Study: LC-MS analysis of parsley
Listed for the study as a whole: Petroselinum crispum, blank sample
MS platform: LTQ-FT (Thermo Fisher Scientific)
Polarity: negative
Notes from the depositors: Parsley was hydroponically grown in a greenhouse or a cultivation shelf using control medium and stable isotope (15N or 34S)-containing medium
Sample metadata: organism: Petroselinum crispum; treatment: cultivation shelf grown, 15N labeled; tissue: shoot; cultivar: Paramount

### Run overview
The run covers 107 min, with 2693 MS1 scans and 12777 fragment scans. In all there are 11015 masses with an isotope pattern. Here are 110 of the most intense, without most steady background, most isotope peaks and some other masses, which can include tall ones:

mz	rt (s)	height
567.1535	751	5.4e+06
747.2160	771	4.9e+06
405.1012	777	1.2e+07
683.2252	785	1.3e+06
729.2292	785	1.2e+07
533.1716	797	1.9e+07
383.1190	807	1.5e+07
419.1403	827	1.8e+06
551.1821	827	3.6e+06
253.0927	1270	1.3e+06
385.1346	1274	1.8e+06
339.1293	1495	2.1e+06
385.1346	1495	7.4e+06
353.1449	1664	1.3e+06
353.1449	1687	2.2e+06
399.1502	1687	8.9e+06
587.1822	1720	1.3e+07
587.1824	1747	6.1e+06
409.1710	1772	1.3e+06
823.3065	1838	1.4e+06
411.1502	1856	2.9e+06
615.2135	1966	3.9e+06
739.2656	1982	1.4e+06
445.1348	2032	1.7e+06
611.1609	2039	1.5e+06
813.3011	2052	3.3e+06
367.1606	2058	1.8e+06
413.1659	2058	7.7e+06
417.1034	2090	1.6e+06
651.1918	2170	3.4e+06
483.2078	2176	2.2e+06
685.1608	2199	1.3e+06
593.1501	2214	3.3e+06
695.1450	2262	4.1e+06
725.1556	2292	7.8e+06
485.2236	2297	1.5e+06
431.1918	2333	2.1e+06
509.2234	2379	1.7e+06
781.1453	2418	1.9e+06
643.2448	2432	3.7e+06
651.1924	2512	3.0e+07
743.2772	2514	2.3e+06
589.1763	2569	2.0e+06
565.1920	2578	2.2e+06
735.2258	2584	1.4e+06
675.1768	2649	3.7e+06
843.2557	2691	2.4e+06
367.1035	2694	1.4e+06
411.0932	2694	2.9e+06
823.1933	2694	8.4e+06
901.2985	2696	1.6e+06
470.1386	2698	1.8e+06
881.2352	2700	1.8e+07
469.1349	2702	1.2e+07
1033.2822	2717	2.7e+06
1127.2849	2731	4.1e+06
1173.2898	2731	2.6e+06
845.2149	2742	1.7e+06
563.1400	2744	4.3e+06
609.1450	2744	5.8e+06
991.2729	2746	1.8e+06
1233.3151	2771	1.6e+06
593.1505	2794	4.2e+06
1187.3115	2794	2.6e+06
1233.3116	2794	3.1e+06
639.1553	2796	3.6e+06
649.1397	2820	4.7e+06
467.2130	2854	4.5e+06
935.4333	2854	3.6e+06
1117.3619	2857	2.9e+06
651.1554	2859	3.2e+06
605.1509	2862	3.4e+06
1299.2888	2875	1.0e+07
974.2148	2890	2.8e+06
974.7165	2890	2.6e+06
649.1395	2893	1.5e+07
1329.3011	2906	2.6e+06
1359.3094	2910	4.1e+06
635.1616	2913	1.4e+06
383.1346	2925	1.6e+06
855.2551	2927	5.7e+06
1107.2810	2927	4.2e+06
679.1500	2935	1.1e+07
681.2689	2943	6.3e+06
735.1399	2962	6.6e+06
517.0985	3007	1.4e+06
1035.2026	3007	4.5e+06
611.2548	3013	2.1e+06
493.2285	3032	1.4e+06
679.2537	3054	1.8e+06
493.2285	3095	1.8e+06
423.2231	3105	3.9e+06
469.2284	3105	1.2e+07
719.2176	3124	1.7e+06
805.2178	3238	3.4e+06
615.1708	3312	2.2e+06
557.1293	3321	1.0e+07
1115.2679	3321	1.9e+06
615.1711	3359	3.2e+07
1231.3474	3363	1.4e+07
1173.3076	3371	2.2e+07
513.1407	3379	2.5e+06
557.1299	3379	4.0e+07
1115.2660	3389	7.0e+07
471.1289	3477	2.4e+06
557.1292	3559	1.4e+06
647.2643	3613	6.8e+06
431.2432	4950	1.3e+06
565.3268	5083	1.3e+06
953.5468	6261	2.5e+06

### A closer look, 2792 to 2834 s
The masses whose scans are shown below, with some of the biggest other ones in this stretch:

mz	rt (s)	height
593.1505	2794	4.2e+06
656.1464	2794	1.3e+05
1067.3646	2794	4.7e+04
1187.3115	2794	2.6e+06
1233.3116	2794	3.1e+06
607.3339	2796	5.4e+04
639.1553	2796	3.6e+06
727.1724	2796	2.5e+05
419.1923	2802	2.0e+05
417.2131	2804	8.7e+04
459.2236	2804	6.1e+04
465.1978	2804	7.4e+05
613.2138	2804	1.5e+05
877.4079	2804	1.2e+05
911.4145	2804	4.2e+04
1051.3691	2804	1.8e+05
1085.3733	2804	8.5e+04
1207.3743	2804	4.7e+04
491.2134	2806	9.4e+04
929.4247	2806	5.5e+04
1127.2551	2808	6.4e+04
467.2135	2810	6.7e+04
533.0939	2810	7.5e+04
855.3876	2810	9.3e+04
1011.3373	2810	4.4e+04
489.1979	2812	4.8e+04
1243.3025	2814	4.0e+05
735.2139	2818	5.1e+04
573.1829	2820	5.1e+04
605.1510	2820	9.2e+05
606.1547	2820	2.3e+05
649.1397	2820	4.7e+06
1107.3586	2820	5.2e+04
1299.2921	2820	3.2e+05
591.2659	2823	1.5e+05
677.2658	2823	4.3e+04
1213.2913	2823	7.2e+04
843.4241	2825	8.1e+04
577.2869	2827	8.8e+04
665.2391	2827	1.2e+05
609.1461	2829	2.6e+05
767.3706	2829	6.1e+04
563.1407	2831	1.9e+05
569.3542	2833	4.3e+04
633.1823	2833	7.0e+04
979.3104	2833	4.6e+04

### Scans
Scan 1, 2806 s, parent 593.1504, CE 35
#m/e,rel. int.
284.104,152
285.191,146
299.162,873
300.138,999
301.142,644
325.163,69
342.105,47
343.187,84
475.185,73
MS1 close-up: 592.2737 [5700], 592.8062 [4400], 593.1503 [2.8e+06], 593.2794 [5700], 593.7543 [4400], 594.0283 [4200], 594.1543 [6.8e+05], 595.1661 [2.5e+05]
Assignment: Tentative composition C27H29O15-. Another ion of the same compound would help confirm this.

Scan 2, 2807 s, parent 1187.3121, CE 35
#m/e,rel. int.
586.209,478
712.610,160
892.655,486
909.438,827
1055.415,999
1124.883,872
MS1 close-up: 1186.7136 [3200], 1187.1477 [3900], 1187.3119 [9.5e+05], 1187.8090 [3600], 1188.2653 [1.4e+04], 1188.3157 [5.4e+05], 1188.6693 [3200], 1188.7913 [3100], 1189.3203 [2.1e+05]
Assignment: Tentative composition C54H59O30-. A better scan would help confirm this. Some main peaks are unassigned, so the spectrum may be mixed.

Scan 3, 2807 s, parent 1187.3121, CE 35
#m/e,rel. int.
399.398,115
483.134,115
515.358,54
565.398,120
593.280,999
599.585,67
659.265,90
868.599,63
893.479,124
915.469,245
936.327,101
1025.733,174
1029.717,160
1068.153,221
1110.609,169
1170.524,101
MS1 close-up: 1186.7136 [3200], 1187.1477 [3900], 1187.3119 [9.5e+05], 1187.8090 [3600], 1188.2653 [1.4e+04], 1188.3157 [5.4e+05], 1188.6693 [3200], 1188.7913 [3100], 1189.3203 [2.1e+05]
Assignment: Tentative composition C54H59O30-. A better scan would help confirm this. Some main peaks are unassigned, so the spectrum may be mixed.

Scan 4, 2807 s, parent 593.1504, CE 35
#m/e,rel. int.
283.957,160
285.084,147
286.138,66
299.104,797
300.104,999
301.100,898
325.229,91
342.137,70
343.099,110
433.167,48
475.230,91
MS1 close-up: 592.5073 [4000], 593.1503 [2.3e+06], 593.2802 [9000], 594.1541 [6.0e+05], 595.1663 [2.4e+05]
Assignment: Composition C27H29O15-; not identified further. A better scan would help confirm this.

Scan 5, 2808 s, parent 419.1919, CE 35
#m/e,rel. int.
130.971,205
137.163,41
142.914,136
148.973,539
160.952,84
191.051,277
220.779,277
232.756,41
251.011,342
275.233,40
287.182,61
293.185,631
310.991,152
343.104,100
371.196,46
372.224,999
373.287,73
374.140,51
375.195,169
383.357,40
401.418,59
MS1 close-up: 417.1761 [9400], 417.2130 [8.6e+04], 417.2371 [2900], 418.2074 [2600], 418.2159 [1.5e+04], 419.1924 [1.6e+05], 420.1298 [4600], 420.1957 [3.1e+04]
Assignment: Tentative composition C19H31O10-. Some main peaks are unassigned, so the spectrum may be mixed.

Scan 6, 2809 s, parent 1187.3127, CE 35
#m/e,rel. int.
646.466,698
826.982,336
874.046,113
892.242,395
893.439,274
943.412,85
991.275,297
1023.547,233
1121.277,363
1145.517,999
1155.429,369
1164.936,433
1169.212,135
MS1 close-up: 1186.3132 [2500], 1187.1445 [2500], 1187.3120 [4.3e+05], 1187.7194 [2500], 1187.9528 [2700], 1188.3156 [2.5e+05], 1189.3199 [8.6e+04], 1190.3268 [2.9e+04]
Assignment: Tentative composition C54H59O30-. A better scan would help confirm this. Some main peaks are unassigned, so the spectrum may be mixed.

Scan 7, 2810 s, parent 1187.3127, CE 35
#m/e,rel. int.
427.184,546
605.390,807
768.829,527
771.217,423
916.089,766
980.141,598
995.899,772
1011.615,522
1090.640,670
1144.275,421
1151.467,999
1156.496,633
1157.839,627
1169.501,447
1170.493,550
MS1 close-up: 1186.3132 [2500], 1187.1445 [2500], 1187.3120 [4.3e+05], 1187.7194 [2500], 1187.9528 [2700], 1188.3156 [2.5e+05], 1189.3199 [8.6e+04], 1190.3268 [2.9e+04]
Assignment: Tentative composition C54H59O30-. A better scan would help confirm this. Some main peaks are unassigned, so the spectrum may be mixed.

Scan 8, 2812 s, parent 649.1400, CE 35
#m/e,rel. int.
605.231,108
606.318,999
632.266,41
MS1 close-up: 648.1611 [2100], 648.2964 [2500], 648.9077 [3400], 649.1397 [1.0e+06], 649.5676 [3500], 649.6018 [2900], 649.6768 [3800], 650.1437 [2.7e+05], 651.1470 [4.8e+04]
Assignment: Tentative composition C29H29O17-. A better scan would help confirm this. Some main peaks are unassigned, so the spectrum may be mixed.

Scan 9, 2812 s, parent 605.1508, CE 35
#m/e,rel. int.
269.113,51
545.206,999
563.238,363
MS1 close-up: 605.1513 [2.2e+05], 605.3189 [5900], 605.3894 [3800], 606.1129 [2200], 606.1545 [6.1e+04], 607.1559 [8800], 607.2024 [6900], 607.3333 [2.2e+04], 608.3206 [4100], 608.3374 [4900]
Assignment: Composition C28H29O15-; not identified further. A better scan would help confirm this. Some main peaks are unassigned, so the spectrum may be mixed.

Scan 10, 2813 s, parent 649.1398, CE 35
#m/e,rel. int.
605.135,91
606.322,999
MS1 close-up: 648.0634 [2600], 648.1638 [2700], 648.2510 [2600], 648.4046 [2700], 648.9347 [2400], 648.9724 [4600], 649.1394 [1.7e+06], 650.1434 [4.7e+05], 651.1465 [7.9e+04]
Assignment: Tentative composition C29H29O17-. A better scan would help confirm this. Some main peaks are unassigned, so the spectrum may be mixed.

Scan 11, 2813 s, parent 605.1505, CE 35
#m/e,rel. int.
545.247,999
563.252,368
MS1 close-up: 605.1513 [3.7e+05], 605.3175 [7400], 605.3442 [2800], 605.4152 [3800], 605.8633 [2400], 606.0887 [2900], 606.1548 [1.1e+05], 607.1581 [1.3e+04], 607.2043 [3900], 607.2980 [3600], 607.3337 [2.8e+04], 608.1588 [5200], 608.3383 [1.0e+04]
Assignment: Composition C28H29O15-; not identified further. A better scan would help confirm this. Some main peaks are unassigned, so the spectrum may be mixed.

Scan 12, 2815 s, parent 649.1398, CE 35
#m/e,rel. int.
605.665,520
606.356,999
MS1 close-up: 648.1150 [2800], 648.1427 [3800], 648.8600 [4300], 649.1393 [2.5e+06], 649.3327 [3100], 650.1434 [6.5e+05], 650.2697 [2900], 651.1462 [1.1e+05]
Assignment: Tentative composition C29H29O17-. A better scan would help confirm this. Some main peaks are unassigned, so the spectrum may be mixed.

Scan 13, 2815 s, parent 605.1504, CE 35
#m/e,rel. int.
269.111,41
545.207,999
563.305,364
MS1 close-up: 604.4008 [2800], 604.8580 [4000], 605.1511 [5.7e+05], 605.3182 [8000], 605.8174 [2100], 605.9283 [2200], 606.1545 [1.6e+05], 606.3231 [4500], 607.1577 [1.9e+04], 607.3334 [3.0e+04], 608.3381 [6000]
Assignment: Composition C28H29O15-; not identified further. A better scan would help confirm this. Some main peaks are unassigned, so the spectrum may be mixed.

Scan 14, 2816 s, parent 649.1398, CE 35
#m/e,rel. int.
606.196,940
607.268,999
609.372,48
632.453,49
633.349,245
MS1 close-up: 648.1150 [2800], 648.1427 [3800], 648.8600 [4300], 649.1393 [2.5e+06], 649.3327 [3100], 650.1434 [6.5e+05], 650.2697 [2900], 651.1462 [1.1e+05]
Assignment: Tentative composition C29H29O17-. A better scan would help confirm this. Some main peaks are unassigned, so the spectrum may be mixed.

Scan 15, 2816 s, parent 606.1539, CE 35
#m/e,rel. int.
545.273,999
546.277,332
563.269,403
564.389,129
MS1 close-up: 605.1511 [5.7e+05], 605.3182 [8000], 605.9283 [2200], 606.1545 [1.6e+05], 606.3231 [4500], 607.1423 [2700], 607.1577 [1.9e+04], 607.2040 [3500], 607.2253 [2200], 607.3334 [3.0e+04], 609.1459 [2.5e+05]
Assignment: Composition C28H29O15-; not identified further. What was isolated is the M+1 isotope of that ion.

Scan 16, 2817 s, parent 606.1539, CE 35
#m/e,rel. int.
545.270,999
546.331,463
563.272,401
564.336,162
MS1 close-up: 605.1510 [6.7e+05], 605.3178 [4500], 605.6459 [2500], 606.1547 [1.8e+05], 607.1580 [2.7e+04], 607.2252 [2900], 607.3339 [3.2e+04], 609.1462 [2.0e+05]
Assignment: Composition C28H29O15-; not identified further. What was isolated is the M+1 isotope of that ion.

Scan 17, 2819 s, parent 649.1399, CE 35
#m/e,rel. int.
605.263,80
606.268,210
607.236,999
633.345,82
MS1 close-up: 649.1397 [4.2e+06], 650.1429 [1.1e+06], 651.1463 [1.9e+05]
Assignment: Tentative composition C29H29O17-. A better scan would help confirm this. Some main peaks are unassigned, so the spectrum may be mixed.

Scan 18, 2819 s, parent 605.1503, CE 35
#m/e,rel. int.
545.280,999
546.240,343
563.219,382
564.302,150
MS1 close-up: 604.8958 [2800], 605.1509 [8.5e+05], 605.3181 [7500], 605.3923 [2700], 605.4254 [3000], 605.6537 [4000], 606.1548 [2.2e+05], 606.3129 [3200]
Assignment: Composition C28H29O15-; not identified further. A better scan would help confirm this. Some main peaks are unassigned, so the spectrum may be mixed.

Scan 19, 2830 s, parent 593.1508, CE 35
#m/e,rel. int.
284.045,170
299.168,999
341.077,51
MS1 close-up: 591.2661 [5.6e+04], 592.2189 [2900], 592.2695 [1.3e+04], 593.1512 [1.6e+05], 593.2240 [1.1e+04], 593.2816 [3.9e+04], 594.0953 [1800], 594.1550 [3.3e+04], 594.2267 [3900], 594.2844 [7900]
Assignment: Composition C27H29O15-; not identified further. A better scan would help confirm this.

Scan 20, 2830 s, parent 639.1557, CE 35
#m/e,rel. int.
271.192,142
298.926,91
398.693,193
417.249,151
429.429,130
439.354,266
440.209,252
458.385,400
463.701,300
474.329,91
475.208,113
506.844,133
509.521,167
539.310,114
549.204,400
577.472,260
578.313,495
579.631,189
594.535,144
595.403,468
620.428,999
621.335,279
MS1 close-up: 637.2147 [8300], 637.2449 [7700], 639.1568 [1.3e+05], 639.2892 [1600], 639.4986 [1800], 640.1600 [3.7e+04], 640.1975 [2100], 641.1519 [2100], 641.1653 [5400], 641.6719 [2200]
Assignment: This mass peaks at the same time as that of scan 1, and together they fit one molecule, C27H30O15, as [M-H]- there and [M+HCOO]- here. That would make the ion C28H31O17-.

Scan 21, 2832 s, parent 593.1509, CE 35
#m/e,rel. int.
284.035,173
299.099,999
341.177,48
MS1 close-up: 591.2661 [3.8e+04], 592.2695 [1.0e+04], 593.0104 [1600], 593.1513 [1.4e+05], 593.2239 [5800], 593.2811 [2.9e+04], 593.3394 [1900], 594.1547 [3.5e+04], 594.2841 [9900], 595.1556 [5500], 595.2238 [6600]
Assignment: Composition C27H29O15-; not identified further. A better scan would help confirm this. Confidence 0.97.
Annotated peaks: 299.099 C10H19O10-; 341.177 C21H25O4-

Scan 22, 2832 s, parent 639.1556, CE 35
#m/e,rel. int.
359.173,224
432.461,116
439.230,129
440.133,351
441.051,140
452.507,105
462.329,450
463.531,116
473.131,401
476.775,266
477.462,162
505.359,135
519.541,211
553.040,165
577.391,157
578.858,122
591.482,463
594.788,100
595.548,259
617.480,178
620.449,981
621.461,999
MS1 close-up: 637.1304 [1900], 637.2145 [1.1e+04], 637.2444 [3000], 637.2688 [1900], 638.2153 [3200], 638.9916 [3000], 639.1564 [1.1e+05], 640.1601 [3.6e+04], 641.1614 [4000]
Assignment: This mass peaks at the same time as that of scan 1, and the two masses fit one molecule, C27H30O15, as [M-H]- there and [M+HCOO]- here. The ion is then C28H31O17-.

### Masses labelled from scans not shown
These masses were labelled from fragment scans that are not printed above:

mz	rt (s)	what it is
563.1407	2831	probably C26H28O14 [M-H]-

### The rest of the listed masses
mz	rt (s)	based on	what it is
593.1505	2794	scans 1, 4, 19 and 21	tentatively C27H29O15-, which with 639.1553 and 656.1464 fits [M-H]- of C27H30O15
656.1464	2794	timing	probably [M+NO3]- of the molecule that gives 593.1505 (tentatively C27H30O15)
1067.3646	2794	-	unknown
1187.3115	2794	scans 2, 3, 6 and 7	tentatively C54H59O30- (the spectrum may be mixed)
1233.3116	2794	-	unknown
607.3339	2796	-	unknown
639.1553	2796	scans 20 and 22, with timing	probably [M+HCOO]- of the molecule that gives 593.1505 (tentatively C27H30O15)
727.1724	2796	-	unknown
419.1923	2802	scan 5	tentatively C19H31O10- (the spectrum may be mixed)
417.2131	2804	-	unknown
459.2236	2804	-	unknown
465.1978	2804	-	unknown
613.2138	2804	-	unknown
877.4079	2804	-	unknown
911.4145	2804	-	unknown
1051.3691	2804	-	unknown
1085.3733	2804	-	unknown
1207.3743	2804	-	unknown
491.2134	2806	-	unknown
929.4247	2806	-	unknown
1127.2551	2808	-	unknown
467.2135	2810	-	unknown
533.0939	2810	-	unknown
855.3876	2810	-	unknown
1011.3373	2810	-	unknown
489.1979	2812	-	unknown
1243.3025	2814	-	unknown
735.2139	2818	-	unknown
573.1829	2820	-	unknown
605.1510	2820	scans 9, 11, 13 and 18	probably C28H29O15- (the spectrum may be mixed)
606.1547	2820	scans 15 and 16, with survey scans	probably an isotope peak of 605.1510
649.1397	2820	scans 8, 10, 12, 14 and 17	tentatively C29H29O17- (the spectrum may be mixed)
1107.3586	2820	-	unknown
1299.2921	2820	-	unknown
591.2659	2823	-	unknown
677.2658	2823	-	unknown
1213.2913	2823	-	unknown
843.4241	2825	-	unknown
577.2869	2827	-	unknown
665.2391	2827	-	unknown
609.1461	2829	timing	probably [M+HCOO]- of the molecule that gives 563.1407 (C26H28O14)
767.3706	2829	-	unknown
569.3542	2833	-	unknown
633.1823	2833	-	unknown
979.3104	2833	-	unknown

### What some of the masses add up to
- At 2794 s, 3 masses probably come from one molecule, C27H30O15: 593.1505 [M-H]-, 639.1553 [M+HCOO]- and 656.1464 [M+NO3]-.
- At 2831 s, 2 masses probably come from one molecule, C26H28O14: 563.1407 [M-H]- and 609.1461 [M+HCOO]-.